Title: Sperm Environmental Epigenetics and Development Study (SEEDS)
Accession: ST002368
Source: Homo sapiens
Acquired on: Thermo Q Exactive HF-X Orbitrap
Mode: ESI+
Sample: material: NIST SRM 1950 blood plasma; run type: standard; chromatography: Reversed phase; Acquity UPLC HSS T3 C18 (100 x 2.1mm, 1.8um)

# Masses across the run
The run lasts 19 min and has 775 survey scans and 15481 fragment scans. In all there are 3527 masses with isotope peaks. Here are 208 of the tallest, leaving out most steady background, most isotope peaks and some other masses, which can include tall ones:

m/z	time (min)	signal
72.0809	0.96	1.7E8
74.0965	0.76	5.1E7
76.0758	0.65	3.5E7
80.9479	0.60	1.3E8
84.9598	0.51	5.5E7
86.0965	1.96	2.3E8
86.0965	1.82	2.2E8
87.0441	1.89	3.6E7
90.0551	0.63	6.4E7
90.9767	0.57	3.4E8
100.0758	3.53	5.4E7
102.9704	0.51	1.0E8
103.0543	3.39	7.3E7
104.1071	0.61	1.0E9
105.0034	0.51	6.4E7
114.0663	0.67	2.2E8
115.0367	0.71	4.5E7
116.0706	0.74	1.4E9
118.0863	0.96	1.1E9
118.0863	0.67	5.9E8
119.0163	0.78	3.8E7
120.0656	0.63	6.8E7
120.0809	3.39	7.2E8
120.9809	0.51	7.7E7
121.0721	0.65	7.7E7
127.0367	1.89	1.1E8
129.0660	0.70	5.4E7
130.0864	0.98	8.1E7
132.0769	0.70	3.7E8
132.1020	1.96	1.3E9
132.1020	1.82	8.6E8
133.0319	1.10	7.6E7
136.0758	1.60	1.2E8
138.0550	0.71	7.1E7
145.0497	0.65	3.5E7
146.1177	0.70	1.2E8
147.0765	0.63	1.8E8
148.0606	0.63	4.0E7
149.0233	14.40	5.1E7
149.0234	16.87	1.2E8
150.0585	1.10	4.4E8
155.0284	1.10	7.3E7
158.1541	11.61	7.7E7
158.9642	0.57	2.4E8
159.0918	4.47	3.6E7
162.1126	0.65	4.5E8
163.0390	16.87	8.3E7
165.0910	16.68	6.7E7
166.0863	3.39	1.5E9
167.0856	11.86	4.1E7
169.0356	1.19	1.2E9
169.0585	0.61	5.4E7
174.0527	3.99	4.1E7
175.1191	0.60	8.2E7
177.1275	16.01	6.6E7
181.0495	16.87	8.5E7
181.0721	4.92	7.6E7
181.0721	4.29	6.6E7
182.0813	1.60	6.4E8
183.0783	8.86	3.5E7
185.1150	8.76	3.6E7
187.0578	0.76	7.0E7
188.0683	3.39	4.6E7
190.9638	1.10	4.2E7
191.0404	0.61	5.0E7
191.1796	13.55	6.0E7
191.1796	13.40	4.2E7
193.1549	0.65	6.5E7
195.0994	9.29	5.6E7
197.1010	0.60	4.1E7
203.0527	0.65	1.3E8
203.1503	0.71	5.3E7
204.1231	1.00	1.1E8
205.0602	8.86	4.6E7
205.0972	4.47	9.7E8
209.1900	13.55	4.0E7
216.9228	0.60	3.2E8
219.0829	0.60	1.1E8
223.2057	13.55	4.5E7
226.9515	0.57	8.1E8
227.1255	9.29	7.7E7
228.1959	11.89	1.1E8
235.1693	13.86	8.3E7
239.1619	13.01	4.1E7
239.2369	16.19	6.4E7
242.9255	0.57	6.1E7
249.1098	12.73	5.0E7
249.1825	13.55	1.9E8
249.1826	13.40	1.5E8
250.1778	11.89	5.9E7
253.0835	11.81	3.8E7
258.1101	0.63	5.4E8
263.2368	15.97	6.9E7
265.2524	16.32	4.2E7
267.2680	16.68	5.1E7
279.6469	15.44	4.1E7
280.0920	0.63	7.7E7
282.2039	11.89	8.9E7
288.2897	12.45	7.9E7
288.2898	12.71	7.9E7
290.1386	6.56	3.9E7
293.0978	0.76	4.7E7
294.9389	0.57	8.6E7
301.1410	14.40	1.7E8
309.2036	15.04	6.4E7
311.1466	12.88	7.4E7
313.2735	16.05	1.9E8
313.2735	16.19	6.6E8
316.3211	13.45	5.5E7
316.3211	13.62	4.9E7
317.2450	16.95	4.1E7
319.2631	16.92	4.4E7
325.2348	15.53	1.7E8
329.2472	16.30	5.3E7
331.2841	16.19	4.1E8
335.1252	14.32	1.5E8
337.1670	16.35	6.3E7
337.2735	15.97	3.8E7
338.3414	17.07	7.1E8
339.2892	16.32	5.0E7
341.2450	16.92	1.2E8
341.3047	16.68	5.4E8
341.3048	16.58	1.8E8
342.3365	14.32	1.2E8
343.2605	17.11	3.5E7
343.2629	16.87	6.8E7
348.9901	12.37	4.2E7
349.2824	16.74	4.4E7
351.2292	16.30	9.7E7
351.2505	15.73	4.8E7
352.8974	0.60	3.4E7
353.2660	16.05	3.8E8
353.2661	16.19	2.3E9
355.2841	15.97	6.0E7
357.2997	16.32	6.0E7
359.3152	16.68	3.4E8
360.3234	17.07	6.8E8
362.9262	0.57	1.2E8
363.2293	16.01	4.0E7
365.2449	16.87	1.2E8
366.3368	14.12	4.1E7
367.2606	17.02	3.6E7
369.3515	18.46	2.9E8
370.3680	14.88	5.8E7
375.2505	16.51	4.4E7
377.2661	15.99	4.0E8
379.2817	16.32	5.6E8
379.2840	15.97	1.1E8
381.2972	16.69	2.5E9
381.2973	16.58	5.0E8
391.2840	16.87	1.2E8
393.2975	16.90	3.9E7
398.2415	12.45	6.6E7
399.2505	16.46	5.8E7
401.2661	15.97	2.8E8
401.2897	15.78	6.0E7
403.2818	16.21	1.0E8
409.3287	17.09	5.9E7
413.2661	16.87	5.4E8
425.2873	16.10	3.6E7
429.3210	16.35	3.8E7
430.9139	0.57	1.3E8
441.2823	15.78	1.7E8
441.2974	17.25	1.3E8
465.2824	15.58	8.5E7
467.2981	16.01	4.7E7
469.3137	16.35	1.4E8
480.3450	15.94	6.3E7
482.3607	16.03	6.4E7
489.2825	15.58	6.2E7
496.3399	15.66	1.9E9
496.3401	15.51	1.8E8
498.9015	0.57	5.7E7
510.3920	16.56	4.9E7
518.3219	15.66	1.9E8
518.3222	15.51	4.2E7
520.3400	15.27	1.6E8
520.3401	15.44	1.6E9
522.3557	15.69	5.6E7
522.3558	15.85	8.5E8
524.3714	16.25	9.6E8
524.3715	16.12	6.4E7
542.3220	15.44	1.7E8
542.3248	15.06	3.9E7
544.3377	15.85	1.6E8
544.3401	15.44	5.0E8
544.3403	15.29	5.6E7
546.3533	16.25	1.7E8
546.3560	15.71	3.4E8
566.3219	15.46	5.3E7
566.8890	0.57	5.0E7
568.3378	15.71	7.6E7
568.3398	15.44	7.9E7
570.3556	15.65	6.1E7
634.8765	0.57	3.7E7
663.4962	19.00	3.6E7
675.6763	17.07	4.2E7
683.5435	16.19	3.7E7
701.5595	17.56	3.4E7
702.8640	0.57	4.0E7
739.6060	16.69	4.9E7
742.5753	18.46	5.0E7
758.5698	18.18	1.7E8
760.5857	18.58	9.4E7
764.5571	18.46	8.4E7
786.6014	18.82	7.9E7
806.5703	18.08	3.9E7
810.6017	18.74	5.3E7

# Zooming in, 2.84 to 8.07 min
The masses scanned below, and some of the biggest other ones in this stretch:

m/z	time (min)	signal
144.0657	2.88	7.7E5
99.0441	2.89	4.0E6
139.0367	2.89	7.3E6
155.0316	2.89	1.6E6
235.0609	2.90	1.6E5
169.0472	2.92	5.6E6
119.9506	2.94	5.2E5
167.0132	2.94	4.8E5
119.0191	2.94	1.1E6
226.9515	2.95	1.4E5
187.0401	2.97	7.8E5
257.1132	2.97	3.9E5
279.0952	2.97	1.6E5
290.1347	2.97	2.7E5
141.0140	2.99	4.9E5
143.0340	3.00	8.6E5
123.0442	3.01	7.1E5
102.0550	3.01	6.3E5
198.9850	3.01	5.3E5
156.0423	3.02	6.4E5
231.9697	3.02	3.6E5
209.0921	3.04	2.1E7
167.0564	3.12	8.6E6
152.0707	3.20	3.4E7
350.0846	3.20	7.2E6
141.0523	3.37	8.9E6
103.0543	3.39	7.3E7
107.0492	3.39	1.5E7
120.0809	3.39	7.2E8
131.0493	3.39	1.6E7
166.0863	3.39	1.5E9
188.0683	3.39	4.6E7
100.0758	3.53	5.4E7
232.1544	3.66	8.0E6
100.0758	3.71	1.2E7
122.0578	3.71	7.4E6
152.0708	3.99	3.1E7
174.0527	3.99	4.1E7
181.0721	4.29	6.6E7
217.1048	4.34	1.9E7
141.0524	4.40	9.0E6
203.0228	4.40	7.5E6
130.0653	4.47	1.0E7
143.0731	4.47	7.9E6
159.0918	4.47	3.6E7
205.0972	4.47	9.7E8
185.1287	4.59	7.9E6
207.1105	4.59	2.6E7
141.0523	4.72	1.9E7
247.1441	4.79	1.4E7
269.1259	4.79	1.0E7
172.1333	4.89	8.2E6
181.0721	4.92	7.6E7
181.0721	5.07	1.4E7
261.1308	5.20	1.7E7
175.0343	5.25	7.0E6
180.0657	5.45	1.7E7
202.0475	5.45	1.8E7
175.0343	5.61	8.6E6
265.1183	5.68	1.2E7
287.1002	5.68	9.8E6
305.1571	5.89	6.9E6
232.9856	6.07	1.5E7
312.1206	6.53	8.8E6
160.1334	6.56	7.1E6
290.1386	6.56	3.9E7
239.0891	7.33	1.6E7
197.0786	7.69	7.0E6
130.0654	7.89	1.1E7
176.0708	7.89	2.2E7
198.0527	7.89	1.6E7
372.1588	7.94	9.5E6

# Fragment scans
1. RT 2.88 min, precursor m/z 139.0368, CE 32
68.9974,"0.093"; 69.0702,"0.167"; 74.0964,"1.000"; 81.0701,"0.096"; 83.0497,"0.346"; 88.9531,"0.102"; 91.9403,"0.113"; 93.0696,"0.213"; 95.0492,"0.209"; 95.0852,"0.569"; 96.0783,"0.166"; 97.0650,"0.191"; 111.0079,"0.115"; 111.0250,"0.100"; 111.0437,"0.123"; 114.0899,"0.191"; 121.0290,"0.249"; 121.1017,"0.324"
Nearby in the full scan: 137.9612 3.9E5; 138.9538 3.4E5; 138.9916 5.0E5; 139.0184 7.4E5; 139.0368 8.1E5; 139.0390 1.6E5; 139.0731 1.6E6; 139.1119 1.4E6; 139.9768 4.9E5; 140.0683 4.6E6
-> Fragments with one fitting formula: 83.0497 C5H7O+. The spectrum may be mixed.

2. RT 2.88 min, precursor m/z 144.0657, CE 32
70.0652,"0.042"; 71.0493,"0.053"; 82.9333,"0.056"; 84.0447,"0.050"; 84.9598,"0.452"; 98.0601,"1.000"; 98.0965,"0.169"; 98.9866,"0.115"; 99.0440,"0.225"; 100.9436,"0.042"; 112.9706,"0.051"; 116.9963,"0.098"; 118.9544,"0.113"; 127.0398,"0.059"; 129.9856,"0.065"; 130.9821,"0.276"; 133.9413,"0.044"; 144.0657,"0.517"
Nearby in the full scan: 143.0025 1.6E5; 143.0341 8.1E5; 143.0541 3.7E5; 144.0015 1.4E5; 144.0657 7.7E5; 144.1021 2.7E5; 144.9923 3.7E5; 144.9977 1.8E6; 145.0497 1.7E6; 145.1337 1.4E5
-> The ion is C6H10NO3+. This scan alone may not settle the call. (p = 0.98).
Assigned peaks:
  144.0657 = precursor
  127.0398 = C6H7O3+ (NH3 lost)
  99.0440 = C5H7O2+ (CH3NO lost)
  98.0601 = C5H8NO+ (CH2O2 lost)
  84.0447 = C4H6NO+ (C2H4O2 lost)
  71.0493 = C4H7O+ (C2H3NO2 lost)
  70.0652 = C4H8N+ (C2H2O3 lost)

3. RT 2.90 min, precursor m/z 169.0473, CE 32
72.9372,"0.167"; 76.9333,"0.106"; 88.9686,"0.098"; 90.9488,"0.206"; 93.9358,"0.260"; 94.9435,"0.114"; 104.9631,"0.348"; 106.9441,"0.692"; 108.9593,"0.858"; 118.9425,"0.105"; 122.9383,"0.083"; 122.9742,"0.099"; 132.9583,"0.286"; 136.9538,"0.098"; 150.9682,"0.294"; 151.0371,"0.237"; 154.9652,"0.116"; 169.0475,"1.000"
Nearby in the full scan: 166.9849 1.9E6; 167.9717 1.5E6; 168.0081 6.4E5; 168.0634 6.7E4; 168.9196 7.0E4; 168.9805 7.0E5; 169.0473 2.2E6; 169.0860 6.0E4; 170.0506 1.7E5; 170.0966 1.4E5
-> The ion is C6H10NaO4+. Another ion of the same compound would help confirm this. Some main peaks are unassigned, so the spectrum may be mixed.

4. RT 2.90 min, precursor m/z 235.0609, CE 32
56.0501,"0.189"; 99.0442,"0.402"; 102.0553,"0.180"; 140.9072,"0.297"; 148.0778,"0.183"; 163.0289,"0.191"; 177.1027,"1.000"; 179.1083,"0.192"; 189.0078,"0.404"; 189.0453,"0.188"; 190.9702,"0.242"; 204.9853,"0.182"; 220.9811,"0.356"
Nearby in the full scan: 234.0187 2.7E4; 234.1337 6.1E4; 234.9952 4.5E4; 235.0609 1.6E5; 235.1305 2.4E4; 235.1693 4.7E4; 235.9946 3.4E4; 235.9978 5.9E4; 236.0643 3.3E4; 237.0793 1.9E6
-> Fragments with one fitting formula: 102.0553 C4H8NO2+, 99.0442 C5H7O2+, 56.0501 C3H6N+.

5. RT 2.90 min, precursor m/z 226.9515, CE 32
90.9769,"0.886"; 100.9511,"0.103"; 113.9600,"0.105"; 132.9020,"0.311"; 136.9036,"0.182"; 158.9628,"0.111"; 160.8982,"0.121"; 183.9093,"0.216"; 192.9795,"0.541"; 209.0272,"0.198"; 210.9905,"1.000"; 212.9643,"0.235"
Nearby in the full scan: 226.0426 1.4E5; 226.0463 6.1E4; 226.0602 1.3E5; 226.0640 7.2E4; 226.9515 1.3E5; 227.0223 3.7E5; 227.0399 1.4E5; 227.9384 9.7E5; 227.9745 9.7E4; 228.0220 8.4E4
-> Likely salt cluster ion. (p = 0.80) The spectrum may be mixed.

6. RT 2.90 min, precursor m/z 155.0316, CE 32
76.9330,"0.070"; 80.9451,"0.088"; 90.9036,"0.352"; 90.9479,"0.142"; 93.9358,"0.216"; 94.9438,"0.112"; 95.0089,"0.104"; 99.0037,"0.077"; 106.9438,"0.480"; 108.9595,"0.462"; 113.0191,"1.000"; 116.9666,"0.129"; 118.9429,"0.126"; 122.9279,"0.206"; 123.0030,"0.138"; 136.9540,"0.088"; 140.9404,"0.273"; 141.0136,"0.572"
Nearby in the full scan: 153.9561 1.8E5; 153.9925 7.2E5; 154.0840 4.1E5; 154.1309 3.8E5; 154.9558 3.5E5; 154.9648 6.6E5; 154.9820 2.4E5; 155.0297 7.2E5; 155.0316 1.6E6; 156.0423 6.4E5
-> Tentative composition C5H8NaO4+. Possibly formed in the source. Some main peaks are unassigned, so the spectrum may be mixed. The spectrum may be mixed.

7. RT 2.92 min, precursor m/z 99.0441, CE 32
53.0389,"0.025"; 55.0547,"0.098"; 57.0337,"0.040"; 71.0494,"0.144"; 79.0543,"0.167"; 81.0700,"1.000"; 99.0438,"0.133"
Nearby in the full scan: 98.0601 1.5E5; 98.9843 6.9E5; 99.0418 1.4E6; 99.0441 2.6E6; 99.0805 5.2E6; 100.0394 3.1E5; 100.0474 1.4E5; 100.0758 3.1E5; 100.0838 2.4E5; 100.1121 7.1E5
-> C5H7O2+; most likely C5H6O2 as [M+H]+. No structure assigned. Some main peaks are unassigned, so the spectrum may be mixed. The spectrum may be mixed.

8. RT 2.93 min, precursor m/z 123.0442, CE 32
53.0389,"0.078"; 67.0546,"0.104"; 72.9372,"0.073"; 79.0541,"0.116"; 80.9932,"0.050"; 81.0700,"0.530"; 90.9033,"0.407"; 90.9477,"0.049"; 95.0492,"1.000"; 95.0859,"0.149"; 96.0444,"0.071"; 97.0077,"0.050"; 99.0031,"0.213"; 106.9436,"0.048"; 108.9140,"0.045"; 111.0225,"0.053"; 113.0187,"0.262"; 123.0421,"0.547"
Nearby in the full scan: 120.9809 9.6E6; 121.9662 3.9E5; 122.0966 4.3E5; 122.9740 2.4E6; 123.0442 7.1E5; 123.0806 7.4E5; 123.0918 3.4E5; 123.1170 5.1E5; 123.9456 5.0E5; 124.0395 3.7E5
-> C7H7O2+; most likely C7H6O2 as [M+H]+. No structure assigned. The spectrum may be mixed.

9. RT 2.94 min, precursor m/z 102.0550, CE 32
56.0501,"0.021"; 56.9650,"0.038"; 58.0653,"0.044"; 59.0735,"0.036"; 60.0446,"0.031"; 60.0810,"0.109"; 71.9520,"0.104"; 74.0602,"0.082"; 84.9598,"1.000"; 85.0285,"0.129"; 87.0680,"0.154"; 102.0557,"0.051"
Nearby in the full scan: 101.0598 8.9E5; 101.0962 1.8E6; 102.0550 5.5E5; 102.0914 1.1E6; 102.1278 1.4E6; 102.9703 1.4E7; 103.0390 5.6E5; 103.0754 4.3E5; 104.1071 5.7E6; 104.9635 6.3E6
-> The ion is C4H8NO2+. Some main peaks are unassigned, so the spectrum may be mixed. The spectrum may be mixed.

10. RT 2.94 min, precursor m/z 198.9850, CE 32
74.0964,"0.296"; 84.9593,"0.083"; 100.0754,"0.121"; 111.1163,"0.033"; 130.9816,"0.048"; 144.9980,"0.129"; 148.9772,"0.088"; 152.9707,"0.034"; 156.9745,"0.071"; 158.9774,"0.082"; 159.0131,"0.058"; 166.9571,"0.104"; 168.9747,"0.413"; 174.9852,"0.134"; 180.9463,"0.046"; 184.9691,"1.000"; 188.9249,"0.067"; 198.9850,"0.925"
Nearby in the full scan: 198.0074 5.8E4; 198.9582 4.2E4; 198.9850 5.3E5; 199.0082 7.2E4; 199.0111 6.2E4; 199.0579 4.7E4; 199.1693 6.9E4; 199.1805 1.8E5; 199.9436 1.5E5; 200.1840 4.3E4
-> Likely inorganic or metal-containing ion. (p = 0.80) The spectrum may be mixed.

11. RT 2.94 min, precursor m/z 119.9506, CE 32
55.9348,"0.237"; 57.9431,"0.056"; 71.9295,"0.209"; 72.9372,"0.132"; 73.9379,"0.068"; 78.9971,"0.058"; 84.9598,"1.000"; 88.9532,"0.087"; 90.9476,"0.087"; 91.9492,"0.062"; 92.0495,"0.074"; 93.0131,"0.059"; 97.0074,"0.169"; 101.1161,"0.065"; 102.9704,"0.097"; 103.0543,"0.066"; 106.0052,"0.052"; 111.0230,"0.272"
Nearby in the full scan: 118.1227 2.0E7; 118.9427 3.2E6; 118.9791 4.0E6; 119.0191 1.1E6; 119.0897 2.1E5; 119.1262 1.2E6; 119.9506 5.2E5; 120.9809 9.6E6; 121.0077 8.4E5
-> Likely inorganic or metal-containing ion. (p = 0.80) The spectrum may be mixed.

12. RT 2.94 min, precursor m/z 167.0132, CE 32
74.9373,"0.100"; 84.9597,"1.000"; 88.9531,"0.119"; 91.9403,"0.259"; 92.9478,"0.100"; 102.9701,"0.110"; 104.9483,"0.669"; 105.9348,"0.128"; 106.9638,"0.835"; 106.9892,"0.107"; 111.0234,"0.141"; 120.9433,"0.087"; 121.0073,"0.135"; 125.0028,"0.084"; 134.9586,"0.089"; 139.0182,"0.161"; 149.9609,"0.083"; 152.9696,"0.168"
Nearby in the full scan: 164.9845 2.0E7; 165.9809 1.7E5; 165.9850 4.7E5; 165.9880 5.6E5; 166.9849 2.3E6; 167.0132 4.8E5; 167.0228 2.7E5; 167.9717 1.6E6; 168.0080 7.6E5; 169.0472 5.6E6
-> Likely inorganic or metal-containing ion. (p = 0.65) The spectrum may be mixed.

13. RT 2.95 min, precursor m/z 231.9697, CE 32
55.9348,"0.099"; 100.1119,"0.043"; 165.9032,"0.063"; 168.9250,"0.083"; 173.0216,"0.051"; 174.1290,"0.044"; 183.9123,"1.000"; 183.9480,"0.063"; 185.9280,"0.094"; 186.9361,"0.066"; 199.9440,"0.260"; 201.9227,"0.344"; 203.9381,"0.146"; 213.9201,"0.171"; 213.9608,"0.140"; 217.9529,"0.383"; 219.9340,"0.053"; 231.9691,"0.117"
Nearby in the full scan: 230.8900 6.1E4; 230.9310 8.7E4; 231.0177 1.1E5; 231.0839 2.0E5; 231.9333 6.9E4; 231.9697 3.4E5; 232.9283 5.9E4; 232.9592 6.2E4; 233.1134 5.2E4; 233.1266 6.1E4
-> Likely inorganic or metal-containing ion. (p = 0.80)

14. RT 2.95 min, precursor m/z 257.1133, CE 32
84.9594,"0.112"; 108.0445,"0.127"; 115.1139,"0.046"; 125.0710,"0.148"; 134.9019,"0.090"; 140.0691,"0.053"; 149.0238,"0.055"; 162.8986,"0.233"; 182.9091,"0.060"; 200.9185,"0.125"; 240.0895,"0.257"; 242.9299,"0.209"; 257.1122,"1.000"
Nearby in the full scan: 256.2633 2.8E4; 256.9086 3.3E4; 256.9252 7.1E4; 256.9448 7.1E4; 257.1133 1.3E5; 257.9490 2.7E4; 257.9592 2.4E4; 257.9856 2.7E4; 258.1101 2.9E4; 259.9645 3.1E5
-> The ion is C11H17N2O5+. This scan alone may not settle the call. The spectrum may be mixed.

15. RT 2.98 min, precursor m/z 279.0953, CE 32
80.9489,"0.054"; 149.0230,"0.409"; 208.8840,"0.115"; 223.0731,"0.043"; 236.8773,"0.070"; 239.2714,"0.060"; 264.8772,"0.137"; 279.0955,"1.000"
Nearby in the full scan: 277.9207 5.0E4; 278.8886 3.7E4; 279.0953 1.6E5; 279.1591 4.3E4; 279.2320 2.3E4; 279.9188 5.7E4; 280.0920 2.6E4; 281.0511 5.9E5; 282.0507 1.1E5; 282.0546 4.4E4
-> The ion is C11H16N2NaO5+. This scan alone may not settle the call.

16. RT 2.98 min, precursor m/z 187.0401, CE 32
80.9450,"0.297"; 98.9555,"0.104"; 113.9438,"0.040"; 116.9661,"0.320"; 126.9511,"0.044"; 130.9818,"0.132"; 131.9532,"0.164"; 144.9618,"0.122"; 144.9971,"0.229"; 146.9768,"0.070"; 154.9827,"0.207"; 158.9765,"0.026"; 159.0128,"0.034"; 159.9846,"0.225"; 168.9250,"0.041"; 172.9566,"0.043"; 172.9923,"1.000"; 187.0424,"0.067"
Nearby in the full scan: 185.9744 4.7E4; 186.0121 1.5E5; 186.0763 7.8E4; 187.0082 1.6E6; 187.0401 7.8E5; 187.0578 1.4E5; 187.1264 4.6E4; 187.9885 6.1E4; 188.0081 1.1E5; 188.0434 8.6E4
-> Likely inorganic or metal-containing ion. (p = 0.80) The spectrum may be mixed.

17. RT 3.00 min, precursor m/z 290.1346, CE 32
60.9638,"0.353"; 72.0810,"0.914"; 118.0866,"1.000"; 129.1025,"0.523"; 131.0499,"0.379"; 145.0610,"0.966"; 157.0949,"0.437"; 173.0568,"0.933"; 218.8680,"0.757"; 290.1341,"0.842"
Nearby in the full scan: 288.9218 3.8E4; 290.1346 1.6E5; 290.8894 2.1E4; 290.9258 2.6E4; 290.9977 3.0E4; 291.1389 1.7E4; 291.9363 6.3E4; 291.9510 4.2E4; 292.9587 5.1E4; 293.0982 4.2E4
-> Tentative composition C11H20N3O6+. (p = 0.71).
Assigned peaks:
  290.1341 = precursor
  173.0568 = C6H9N2O4+ (C5H11NO2 lost)
  145.0610 = C5H9N2O3+ (C6H11NO3 lost)
  131.0499 = C9H7O+
  129.1025 = C6H13N2O+ (C5H7NO5 lost)
  118.0866 = C5H12NO2+ (C6H8N2O4 lost)
  72.0810 = C4H10N+
Candidates for C11H19N3O6 [M+H]+, with the chance of each:
  Asp-Gly-Val, CC(C)C(NC(=O)CNC(=O)C(N)CC(=O)O)C(=O)O (0.24)
  Gly-Asp-Val, CC(C)C(NC(=O)C(CC(=O)O)NC(=O)CN)C(=O)O (0.19)
  Gly-Val-Asp, CC(C)C(NC(=O)CN)C(=O)NC(CC(=O)O)C(=O)O (0.03)
  none of these (0.54)

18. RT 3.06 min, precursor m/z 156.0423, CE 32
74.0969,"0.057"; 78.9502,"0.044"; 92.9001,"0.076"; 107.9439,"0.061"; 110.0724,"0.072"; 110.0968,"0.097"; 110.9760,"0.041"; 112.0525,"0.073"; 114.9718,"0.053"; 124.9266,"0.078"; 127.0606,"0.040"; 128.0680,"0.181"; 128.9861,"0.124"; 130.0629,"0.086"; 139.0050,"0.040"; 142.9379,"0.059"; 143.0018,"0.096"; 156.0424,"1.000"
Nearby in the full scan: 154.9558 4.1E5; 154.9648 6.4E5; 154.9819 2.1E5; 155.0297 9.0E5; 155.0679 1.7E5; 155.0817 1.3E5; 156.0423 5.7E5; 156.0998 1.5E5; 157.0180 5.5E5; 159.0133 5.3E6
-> Losses from the precursor: CO2 to 112.0525.

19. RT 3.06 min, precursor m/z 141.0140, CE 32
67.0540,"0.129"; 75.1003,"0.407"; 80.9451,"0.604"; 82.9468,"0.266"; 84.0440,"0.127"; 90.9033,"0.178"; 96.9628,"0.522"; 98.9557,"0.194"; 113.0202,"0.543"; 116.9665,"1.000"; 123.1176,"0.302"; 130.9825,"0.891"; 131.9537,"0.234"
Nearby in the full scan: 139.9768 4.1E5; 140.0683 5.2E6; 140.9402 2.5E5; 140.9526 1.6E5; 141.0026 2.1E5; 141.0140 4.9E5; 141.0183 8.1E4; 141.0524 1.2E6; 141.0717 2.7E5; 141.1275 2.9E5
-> Likely inorganic or metal-containing ion. (p = 0.80) The spectrum may be mixed.

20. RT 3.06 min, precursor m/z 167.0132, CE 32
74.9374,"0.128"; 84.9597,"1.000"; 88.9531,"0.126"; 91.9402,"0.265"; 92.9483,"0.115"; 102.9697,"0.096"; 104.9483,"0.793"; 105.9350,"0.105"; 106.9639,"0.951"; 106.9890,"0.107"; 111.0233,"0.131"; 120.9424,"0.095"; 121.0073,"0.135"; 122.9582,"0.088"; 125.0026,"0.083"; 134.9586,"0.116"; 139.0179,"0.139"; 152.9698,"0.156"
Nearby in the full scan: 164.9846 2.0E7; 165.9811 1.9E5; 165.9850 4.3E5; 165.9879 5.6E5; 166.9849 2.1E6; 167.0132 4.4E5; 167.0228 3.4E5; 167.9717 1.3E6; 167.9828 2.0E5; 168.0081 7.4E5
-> Likely inorganic or metal-containing ion. (p = 0.80) The spectrum may be mixed.

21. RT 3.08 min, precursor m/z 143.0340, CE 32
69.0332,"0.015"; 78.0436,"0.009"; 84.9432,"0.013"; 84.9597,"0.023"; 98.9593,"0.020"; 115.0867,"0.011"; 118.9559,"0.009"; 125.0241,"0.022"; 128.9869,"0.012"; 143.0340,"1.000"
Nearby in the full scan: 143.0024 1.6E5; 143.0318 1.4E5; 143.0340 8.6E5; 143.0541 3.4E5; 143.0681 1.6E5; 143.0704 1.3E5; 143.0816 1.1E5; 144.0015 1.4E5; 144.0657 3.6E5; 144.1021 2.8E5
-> C6H7O4+; most likely C6H6O4 as [M+H]+. No structure assigned. The spectrum may be mixed.

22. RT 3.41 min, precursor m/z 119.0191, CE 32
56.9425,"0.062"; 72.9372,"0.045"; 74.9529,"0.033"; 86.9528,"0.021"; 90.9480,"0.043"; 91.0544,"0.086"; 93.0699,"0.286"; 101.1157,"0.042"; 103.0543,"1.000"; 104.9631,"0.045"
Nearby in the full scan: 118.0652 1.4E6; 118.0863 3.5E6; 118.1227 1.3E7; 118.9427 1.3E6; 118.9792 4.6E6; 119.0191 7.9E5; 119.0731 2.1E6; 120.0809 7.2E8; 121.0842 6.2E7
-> Likely inorganic or metal-containing ion. This scan alone may not settle the call. (p = 0.78) The spectrum may be mixed.

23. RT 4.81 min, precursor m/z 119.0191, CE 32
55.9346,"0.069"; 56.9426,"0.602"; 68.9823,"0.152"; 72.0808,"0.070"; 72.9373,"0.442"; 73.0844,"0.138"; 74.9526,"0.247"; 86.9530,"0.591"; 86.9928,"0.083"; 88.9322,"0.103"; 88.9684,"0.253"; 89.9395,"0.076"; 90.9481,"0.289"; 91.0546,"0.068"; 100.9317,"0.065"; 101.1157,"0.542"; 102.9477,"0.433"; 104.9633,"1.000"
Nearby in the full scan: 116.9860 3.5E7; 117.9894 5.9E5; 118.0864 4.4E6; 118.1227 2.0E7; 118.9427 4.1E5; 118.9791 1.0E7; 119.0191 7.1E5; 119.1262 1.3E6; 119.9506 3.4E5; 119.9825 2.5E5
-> Likely inorganic or metal-containing ion. (p = 0.80) The spectrum may be mixed.

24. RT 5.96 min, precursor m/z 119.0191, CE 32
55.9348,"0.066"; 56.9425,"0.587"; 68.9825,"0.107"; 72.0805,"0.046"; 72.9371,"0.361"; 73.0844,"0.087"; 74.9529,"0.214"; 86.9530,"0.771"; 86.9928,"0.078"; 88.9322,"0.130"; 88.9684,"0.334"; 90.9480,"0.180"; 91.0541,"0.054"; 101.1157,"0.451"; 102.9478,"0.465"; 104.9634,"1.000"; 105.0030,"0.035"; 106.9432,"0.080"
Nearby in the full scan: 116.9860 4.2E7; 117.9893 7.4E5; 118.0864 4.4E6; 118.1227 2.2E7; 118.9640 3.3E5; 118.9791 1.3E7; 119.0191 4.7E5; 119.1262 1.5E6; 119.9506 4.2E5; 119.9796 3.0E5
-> Likely inorganic or metal-containing ion. (p = 0.80) The spectrum may be mixed.

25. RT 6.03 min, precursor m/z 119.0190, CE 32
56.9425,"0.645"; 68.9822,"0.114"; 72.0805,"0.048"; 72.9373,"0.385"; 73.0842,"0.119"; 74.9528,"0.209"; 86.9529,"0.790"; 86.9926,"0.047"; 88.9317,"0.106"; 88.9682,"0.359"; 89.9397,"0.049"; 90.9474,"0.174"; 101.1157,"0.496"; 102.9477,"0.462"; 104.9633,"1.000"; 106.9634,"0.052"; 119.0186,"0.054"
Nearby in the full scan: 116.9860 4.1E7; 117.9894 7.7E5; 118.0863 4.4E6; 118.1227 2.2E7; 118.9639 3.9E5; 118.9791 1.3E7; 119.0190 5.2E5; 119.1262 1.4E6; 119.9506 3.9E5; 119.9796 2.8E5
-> Likely inorganic or metal-containing ion. (p = 0.80) The spectrum may be mixed.

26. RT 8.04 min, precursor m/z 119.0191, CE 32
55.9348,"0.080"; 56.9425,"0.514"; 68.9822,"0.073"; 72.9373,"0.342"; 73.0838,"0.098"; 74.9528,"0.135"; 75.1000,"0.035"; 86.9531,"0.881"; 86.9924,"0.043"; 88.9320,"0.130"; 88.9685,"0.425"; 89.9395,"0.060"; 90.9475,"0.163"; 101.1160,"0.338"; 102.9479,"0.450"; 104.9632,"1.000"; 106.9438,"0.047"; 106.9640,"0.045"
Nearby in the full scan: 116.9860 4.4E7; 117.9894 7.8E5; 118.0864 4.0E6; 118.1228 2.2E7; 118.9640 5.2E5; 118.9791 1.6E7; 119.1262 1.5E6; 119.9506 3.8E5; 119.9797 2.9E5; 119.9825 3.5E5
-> Likely inorganic or metal-containing ion. (p = 0.80) The spectrum may be mixed.

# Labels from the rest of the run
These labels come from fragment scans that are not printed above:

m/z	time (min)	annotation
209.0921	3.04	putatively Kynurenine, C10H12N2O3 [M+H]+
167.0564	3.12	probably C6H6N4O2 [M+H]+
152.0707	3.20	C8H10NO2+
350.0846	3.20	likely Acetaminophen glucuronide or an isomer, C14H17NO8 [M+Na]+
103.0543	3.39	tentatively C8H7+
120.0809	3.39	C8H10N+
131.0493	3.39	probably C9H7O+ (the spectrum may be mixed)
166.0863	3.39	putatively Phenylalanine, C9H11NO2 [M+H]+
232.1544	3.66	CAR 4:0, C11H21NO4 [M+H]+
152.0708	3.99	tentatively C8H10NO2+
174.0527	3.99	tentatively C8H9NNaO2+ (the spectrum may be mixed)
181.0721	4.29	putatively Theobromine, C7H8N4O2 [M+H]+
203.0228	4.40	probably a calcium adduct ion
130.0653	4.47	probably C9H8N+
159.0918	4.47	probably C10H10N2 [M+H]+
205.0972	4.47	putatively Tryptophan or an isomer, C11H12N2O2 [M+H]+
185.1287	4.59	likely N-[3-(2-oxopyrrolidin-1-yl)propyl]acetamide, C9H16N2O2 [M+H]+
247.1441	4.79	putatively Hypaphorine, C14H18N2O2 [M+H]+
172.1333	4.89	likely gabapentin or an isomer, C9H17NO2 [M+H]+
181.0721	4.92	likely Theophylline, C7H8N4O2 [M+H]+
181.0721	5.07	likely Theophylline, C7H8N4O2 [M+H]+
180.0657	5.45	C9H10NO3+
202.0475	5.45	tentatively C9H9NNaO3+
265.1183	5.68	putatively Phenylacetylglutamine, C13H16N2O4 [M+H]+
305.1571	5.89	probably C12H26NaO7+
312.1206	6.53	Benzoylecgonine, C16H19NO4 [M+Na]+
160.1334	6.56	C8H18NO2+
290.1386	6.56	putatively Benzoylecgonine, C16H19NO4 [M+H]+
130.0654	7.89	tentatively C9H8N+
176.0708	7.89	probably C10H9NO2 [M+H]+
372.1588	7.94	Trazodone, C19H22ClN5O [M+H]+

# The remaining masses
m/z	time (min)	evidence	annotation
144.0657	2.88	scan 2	probably C6H10NO3+
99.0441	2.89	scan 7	probably C5H6O2 [M+H]+ (the spectrum may be mixed)
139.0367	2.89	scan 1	not assigned
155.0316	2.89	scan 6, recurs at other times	tentatively C5H8NaO4+ (the spectrum may be mixed) (perhaps background, or a peak's tail)
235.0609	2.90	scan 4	not assigned
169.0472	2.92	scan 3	probably C6H10NaO4+ (the spectrum may be mixed)
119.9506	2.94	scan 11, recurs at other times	probably an inorganic or metal-containing ion (perhaps background, or a peak's tail)
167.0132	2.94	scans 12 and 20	probably an inorganic or metal-containing ion
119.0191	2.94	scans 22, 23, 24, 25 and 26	probably an inorganic or metal-containing ion
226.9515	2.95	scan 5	probably a salt cluster ion
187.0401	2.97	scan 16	probably an inorganic or metal-containing ion
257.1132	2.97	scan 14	probably C11H17N2O5+ (the spectrum may be mixed)
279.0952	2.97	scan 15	probably C11H16N2NaO5+
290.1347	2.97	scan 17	tentatively C11H20N3O6+
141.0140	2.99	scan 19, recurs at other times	probably an inorganic or metal-containing ion (perhaps background, or a peak's tail)
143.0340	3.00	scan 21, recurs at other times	probably C6H6O4 [M+H]+ (the spectrum may be mixed) (perhaps background, or a peak's tail)
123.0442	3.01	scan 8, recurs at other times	probably C7H6O2 [M+H]+ (the spectrum may be mixed) (perhaps background, or a peak's tail)
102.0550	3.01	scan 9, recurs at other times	probably C4H8NO2+ (the spectrum may be mixed) (perhaps background, or a peak's tail)
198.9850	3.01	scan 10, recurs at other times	probably an inorganic or metal-containing ion (perhaps background, or a peak's tail)
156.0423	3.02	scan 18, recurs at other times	not assigned (perhaps background, or a peak's tail)
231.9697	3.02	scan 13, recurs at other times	probably an inorganic or metal-containing ion (perhaps background, or a peak's tail)
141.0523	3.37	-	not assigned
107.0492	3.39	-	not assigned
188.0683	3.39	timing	probably [M+Na]+ of the molecule that gives 166.0863 (putatively Phenylalanine)
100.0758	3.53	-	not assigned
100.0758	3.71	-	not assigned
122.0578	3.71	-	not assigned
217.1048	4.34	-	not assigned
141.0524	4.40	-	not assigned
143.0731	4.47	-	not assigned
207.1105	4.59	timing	probably [M+Na]+ of the molecule that gives 185.1287 (likely N-[3-(2-oxopyrrolidin-1-yl)propyl]acetamide)
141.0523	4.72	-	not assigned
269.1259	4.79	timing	probably [M+Na]+ of the molecule that gives 247.1441 (putatively Hypaphorine)
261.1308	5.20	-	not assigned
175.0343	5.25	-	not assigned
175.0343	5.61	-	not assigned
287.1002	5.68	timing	probably [M+Na]+ of the molecule that gives 265.1183 (putatively Phenylacetylglutamine)
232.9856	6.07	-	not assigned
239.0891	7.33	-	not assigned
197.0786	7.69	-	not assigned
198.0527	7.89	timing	probably [M+Na]+ of the molecule that gives 176.0708 (C10H9NO2)

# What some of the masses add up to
- At 3.39 min, 2 masses probably come from one molecule, putatively Phenylalanine (C9H11NO2): 166.0863 [M+H]+ and 188.0683 [M+Na]+.
- At 4.59 min, 2 masses probably come from one molecule, likely N-[3-(2-oxopyrrolidin-1-yl)propyl]acetamide (C9H16N2O2): 185.1287 [M+H]+ and 207.1105 [M+Na]+.
- At 4.79 min, 2 masses probably come from one molecule, putatively Hypaphorine (C14H18N2O2): 247.1441 [M+H]+ and 269.1259 [M+Na]+.
- At 5.68 min, 2 masses probably come from one molecule, putatively Phenylacetylglutamine (C13H16N2O4): 265.1183 [M+H]+ and 287.1002 [M+Na]+.
- At 7.89 min, 2 masses probably come from one molecule, C10H9NO2: 176.0708 [M+H]+ and 198.0527 [M+Na]+.